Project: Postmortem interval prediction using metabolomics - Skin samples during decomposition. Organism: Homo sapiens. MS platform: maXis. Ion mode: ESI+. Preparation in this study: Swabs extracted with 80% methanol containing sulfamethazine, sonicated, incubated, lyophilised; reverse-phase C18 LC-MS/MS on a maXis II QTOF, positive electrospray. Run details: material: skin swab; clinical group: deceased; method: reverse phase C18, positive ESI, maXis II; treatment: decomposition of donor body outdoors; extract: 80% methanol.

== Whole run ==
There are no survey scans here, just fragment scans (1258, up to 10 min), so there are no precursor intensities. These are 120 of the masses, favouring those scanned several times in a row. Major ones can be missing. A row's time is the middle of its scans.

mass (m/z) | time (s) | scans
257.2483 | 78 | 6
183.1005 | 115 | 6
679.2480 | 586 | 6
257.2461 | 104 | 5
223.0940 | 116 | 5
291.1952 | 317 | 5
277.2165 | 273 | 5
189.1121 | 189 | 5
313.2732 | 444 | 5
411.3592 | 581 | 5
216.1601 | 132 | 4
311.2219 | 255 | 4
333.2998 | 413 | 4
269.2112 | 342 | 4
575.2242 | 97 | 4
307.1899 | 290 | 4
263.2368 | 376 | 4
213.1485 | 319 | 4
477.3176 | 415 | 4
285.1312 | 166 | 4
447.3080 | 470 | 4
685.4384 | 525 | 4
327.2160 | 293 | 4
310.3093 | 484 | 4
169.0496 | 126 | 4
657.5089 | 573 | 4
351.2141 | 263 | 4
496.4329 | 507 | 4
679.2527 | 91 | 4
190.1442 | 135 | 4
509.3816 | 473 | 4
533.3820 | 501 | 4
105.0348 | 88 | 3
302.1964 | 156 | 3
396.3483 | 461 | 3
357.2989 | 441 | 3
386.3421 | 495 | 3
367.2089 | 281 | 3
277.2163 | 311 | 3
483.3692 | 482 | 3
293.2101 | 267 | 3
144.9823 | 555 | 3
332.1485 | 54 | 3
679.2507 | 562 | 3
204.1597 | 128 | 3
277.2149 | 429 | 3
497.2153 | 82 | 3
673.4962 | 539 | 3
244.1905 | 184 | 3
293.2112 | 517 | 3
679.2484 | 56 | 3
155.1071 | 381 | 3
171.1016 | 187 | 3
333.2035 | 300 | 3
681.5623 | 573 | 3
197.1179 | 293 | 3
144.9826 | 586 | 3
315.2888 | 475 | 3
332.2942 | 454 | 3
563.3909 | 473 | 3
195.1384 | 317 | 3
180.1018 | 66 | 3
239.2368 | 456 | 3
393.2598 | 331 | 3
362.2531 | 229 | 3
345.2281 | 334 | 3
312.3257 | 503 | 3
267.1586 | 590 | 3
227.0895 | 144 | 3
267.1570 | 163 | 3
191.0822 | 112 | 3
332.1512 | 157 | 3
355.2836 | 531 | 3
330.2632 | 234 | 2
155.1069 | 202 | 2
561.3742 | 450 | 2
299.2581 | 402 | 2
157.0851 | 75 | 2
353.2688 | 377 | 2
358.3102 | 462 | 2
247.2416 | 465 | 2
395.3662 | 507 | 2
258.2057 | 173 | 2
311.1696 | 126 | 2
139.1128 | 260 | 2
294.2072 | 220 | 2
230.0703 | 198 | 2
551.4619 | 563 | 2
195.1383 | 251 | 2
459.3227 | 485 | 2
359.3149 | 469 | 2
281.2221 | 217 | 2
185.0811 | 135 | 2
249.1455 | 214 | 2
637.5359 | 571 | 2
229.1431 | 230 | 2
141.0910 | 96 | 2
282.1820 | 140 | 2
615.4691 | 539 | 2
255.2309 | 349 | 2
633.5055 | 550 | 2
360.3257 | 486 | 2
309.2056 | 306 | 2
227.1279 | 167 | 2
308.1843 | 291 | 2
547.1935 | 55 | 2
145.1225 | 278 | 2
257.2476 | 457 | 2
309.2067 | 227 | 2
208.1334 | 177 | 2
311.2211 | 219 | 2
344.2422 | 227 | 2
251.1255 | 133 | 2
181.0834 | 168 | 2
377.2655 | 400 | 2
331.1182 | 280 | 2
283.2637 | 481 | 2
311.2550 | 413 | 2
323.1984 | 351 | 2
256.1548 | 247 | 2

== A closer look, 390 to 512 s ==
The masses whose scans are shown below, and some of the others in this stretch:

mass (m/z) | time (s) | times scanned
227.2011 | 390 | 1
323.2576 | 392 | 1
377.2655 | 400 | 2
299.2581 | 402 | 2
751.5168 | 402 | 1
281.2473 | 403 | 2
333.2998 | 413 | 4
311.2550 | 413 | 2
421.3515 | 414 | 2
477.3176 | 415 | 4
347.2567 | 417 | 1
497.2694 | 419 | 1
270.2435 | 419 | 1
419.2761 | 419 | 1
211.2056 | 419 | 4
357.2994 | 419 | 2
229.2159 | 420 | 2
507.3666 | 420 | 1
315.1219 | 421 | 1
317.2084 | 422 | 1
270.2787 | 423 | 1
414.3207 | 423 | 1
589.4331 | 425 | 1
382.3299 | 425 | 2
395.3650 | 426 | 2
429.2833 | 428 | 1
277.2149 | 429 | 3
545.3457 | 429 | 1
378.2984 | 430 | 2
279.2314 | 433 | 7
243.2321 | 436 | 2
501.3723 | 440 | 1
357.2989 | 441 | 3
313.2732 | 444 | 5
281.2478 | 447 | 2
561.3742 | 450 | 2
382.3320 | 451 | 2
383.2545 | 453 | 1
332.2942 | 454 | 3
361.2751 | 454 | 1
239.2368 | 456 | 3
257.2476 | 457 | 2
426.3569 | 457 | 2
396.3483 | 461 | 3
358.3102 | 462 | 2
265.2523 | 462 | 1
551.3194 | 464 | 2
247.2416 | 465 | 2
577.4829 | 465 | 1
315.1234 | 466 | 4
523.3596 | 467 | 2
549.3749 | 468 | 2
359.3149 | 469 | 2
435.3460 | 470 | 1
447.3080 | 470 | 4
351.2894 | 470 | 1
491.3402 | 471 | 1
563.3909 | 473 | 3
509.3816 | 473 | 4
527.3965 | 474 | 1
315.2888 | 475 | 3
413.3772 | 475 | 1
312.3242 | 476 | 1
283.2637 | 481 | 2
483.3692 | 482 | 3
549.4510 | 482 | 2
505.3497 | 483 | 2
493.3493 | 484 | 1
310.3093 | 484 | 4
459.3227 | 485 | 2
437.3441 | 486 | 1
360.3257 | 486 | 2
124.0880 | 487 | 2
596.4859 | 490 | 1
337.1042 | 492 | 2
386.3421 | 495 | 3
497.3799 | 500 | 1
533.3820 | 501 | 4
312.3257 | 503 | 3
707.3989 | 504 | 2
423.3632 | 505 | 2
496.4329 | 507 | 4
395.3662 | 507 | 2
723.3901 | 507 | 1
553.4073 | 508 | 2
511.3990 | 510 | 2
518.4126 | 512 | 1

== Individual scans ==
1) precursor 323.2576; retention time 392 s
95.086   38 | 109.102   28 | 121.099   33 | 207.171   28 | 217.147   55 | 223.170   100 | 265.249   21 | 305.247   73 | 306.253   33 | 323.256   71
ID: Composition C20H35O3+; not identified further.
Peak formulas, by exact mass:
- 95.086 = C7H11+
- 109.102 = C8H13+
- 223.170 = C14H23O2+
- 305.247 = C20H33O2+ (loss of H2O)
- 323.256 = C20H35O3+ (precursor)

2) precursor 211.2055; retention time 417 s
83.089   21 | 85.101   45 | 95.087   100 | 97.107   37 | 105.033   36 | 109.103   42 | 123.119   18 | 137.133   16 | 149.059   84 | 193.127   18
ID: Ion formula probably C14H27O+.

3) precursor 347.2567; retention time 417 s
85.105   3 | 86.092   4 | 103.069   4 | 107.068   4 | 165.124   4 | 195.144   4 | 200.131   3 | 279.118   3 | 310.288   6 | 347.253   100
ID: Ion formula probably C20H36NaO3+. Another ion of the same compound would help confirm this.

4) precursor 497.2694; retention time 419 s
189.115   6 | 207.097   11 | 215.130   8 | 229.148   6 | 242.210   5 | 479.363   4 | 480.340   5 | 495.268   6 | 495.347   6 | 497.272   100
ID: Composition C24H42NaO9+; not identified further. Another ion of the same compound would help confirm this.

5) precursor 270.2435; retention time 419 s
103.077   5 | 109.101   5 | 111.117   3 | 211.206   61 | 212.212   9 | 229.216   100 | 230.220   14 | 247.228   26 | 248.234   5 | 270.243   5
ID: Ion formula probably C16H32NO2+.
Peak formulas, by exact mass:
- 103.077 = C5H11O2+
- 109.101 = C8H13+
- 211.206 = C14H27O+ (loss of C2H5NO)
- 229.216 = C14H29O2+ (loss of C2H3N)
- 270.243 = C16H32NO2+ (precursor)

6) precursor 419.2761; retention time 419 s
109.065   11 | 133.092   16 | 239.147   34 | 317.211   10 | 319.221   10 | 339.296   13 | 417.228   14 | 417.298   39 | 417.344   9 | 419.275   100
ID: Ion formula probably C23H40NaO5+. Another ion of the same compound would help confirm this.

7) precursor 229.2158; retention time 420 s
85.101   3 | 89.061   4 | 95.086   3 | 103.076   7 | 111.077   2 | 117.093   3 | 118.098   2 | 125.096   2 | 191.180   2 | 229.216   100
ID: Probably FA 14:0, C14H28O2, as [M+H]+.
Peak formulas, by exact mass:
- 85.101 = C6H13+
- 95.086 = C7H11+
- 103.076 = C5H11O2+
- 125.096 = C8H13O+
- 229.216 = C14H29O2+ (precursor)

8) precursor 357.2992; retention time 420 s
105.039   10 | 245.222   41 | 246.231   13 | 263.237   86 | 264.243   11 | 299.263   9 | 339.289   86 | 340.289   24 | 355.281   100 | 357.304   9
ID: Composition C21H41O4+; not identified further.

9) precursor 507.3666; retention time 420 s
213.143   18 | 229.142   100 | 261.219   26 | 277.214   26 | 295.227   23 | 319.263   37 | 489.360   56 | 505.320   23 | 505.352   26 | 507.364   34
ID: Ion formula probably C30H51O6+.
Peak formulas, by exact mass:
- 229.142 = C12H21O4+
- 261.219 = C18H29O+
- 277.214 = C18H29O2+
- 295.227 = C18H31O3+
- 319.263 = C21H35O2+
- 489.360 = C30H49O5+ (loss of H2O)
- 507.364 = C30H51O6+ (precursor)

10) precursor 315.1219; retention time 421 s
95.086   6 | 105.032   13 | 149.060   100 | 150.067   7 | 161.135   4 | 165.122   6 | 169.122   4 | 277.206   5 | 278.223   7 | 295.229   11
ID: Ion C18H19O5+, likely [M+H]+ of C18H18O5; structure open.
Peak formulas, by exact mass:
- 95.086 = C7H11+
- 105.032 = C7H5O+
- 149.060 = C9H9O2+
Possible structures for C18H18O5 [M+H]+ (probability):
- Diethylene glycol dibenzoate, O=C(OCCOCCOC(=O)c1ccccc1)c1ccccc1 (34%)
- not listed (66%)

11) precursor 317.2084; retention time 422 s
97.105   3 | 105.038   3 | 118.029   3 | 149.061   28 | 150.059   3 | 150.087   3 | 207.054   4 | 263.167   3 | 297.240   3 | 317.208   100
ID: Ion formula probably C20H29O3+. This scan alone may not settle the call.
Peak formulas, by exact mass:
- 149.061 = C9H9O2+
- 263.167 = C16H23O3+ (loss of C4H6)
- 317.208 = C20H29O3+ (precursor)

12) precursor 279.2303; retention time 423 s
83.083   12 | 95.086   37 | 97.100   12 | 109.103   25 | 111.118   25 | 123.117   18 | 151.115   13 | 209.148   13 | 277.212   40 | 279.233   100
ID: Ion formula probably C18H31O2+.

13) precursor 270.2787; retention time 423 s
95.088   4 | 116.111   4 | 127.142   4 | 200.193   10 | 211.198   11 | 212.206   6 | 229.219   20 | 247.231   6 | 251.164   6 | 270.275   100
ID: No formula scored well. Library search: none.

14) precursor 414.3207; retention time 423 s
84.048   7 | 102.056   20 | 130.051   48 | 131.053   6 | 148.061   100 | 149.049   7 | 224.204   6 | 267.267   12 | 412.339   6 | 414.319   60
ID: [M+H]+ of C23H43NO5; a weak lead is Glu-C18:0, CCCCCCCCCCCCCCCCCC(=O)NC(CCC(=O)O)C(=O)O or something close to it.
Peak formulas, by exact mass:
- 102.056 = C4H8NO2+
- 130.051 = C5H8NO3+
- 148.061 = C5H10NO4+
- 267.267 = C18H35O+
- 414.319 = C23H44NO5+ (precursor)
Possible structures for C23H43NO5 [M+H]+ (probability):
- Glu-C18:0, CCCCCCCCCCCCCCCCCC(=O)NC(CCC(=O)O)C(=O)O (43%)
- not listed (57%)

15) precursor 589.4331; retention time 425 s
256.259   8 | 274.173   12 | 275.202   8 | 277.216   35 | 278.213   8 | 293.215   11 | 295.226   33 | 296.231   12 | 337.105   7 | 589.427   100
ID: No formula scored well. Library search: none.

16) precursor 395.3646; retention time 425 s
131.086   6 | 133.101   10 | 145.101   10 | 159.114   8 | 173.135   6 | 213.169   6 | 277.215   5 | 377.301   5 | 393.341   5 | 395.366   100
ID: Ion formula probably C29H47+. This scan alone may not settle the call.

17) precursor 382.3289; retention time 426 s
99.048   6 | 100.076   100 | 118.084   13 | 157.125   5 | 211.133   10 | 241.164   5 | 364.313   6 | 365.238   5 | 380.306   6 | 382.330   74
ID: Ion C23H44NO3+, likely [M+H]+ of C23H43NO3; structure open.
Peak formulas, by exact mass:
- 100.076 = C5H10NO+
- 211.133 = C12H19O3+
- 382.330 = C23H44NO3+ (precursor)

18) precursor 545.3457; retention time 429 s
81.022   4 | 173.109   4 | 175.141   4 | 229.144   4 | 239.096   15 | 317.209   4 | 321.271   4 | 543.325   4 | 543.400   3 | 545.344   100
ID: No formula scored well. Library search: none.

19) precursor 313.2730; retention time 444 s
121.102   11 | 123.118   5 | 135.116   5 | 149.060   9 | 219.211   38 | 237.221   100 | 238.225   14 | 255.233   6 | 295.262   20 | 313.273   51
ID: Composition C19H37O3+; not identified further.
Peak formulas, by exact mass:
- 121.102 = C9H13+
- 123.118 = C9H15+
- 135.116 = C10H15+
- 219.211 = C16H27+
- 237.221 = C16H29O+ (loss of C3H8O2)
- 255.233 = C16H31O2+ (loss of C3H6O)
- 295.262 = C19H35O2+ (loss of H2O)
- 313.273 = C19H37O3+ (precursor)

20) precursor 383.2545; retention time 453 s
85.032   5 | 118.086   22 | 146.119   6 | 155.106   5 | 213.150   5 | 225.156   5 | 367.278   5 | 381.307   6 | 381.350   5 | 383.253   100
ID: Fragments with one fitting formula: 118.086 C5H12NO2+. No formula scored well. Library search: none.

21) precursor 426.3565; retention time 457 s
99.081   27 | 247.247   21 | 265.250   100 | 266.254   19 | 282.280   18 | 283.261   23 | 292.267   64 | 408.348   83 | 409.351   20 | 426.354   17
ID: Composition C25H48NO4+; not identified further.
Peak formulas, by exact mass:
- 99.081 = C6H11O+
- 265.250 = C18H33O+
- 282.280 = C18H36NO+
- 283.261 = C18H35O2+
- 292.267 = C19H34NO+
- 408.348 = C25H46NO3+ (loss of H2O)
- 426.354 = C25H48NO4+ (precursor)

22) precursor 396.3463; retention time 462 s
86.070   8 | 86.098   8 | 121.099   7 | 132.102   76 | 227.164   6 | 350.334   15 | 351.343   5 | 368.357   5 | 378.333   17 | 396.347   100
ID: Ion C24H46NO3+, likely [M+H]+ of C24H45NO3; structure open.
Peak formulas, by exact mass:
- 86.098 = C5H12N+
- 132.102 = C6H14NO2+
- 227.164 = C13H23O3+
- 378.333 = C24H44NO2+ (loss of H2O)
- 396.347 = C24H46NO3+ (precursor)

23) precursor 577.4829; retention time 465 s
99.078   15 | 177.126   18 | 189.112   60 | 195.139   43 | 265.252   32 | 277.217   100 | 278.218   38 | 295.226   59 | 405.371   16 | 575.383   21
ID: Composition C36H65O5+; not identified further.
Peak formulas, by exact mass:
- 177.126 = C12H17O+
- 189.112 = C9H17O4+
- 195.139 = C12H19O2+
- 265.252 = C18H33O+
- 277.217 = C18H29O2+
- 295.226 = C18H31O3+
- 405.371 = C27H49O2+

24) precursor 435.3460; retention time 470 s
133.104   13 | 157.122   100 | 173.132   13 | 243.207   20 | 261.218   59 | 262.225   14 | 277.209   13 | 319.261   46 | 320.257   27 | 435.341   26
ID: Ion formula probably C27H47O4+.

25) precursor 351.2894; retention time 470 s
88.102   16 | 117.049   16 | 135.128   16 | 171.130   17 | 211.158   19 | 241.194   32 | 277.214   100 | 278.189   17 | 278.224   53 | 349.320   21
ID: Ion formula probably C22H39O3+. This scan alone may not settle the call. Much of the strong signal is not assigned to this ion.

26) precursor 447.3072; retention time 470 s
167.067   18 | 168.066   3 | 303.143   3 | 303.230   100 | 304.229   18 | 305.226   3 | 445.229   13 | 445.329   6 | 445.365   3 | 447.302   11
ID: Ion formula probably C25H44NaO5+.
Peak formulas, by exact mass:
- 167.067 = C7H12NaO3+

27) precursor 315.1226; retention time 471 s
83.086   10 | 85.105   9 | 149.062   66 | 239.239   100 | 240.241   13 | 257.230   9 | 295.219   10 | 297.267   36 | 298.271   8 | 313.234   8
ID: Ion formula probably C18H19O5+. This scan alone may not settle the call. Much of the strong signal is not assigned to this ion.

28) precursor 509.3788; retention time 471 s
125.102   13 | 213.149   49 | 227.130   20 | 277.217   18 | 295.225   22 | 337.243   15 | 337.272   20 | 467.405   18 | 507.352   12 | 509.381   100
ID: Ion formula probably C30H53O6+. This scan alone may not settle the call.
Peak formulas, by exact mass:
- 213.149 = C12H21O3+
- 227.130 = C12H19O4+
- 277.217 = C18H29O2+
- 295.225 = C18H31O3+
- 337.272 = C21H37O3+
- 509.381 = C30H53O6+ (precursor)

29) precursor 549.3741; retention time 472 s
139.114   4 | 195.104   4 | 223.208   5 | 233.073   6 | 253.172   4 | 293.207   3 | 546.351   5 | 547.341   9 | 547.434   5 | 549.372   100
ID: Composition C30H54NaO7+; not identified further. Another ion of the same compound would help confirm this.

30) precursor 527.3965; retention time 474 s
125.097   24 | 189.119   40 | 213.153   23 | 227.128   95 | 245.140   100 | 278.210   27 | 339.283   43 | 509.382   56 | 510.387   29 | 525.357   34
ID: Ion formula probably C30H55O7+.
Peak formulas, by exact mass:
- 125.097 = C8H13O+
- 227.128 = C12H19O4+
- 245.140 = C12H21O5+
- 509.382 = C30H53O6+ (loss of H2O)

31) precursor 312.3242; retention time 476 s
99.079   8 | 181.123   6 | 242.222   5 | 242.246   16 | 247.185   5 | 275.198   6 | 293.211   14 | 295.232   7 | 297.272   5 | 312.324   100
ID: Ion formula probably C20H42NO+. This scan alone may not settle the call.

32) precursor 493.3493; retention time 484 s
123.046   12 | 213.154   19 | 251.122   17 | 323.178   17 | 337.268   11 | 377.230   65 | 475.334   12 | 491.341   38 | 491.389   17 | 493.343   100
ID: No formula scored well. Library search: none.

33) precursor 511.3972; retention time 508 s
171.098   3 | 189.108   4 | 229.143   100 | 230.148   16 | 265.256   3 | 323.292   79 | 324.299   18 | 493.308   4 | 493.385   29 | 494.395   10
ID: Ion C30H55O6+, likely [M+H]+ of C30H54O6; structure open. Likely class: Fatty Acyls.
Peak formulas, by exact mass:
- 229.143 = C12H21O4+
- 323.292 = C21H39O2+
- 493.385 = C30H53O5+ (loss of H2O)
Possible structures for C30H54O6 [M+H]+ (probability):
- CCCCCCCCC=CCCCCCCCC(=O)OCC(C)OC(=O)CCCCCCCC(=O)O (in silico) (5%)
- CCCCCCCCC=CCCCCCCCC(=O)OCCCOC(=O)CCCCCCCC(=O)O (in silico) (5%)
- CCCCCCCCC=CCCCCCCCC(=O)OC(C)COC(=O)CCCCCCCC(=O)O (in silico) (4%)
- not listed (86%)

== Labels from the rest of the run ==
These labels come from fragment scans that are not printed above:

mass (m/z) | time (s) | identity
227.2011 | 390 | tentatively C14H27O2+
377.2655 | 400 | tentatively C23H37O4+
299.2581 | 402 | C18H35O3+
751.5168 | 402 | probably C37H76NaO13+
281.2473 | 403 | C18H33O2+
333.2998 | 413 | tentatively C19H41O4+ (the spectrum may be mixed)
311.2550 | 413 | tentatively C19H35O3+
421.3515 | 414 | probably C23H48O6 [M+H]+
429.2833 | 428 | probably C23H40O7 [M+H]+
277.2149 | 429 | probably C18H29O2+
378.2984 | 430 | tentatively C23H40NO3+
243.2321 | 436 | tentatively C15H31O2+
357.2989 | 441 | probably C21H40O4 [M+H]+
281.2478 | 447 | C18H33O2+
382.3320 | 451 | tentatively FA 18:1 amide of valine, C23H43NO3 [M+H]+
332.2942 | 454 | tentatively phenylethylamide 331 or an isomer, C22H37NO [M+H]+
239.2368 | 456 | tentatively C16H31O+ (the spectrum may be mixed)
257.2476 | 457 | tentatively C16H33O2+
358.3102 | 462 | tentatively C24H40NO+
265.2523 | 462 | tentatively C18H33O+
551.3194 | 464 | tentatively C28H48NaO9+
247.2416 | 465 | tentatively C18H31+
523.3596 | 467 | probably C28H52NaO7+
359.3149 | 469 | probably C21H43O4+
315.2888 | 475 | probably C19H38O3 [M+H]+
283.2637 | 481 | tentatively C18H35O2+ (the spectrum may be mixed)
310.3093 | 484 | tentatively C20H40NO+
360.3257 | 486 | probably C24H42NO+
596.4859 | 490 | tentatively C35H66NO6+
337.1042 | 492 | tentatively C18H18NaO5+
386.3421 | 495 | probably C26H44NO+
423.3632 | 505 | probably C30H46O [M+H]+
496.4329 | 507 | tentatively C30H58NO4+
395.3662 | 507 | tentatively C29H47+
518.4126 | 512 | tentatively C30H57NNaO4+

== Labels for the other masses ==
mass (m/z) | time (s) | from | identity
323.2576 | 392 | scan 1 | C20H35O3+
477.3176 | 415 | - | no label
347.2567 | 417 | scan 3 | tentatively C20H36NaO3+
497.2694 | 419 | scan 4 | probably C24H42NaO9+
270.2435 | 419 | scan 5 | tentatively C16H32NO2+
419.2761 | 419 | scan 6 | tentatively C23H40NaO5+
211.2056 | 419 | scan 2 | tentatively C14H27O+
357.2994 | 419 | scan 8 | probably C21H41O4+
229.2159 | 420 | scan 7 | likely FA 14:0, C14H28O2 [M+H]+
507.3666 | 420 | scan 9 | tentatively C30H51O6+
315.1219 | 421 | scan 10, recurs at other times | probably C18H18O5 [M+H]+ (perhaps background, or a peak's tail)
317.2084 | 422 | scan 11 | tentatively C20H29O3+
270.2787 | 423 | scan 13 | no label
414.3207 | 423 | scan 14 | tentatively Glu-C18:0 or an isomer, C23H43NO5 [M+H]+
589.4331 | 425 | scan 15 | no label
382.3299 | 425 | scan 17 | probably C23H43NO3 [M+H]+
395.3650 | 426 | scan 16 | tentatively C29H47+
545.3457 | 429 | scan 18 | no label
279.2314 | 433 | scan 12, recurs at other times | tentatively C18H31O2+ (perhaps background, or a peak's tail)
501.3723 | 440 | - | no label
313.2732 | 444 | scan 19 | C19H37O3+
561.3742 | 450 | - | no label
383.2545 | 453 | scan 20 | no label
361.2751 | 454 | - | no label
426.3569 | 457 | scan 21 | C25H48NO4+
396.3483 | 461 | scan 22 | probably C24H45NO3 [M+H]+
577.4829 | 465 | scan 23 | C36H65O5+
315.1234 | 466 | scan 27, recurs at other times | tentatively C18H19O5+ (the spectrum may be mixed) (perhaps background, or a peak's tail)
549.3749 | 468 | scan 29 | probably C30H54NaO7+
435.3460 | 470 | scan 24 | tentatively C27H47O4+
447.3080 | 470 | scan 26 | tentatively C25H44NaO5+
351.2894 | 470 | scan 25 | tentatively C22H39O3+ (the spectrum may be mixed)
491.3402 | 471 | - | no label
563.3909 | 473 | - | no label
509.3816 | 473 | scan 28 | tentatively C30H53O6+
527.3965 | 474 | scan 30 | tentatively C30H55O7+
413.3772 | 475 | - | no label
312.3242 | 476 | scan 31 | tentatively C20H42NO+
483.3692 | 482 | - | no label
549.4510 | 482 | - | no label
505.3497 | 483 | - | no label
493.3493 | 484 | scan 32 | no label
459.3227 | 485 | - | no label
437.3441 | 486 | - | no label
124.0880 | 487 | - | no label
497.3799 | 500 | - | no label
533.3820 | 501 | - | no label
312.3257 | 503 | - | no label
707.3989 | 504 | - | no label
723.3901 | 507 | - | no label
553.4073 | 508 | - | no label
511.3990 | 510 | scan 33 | probably C30H54O6 [M+H]+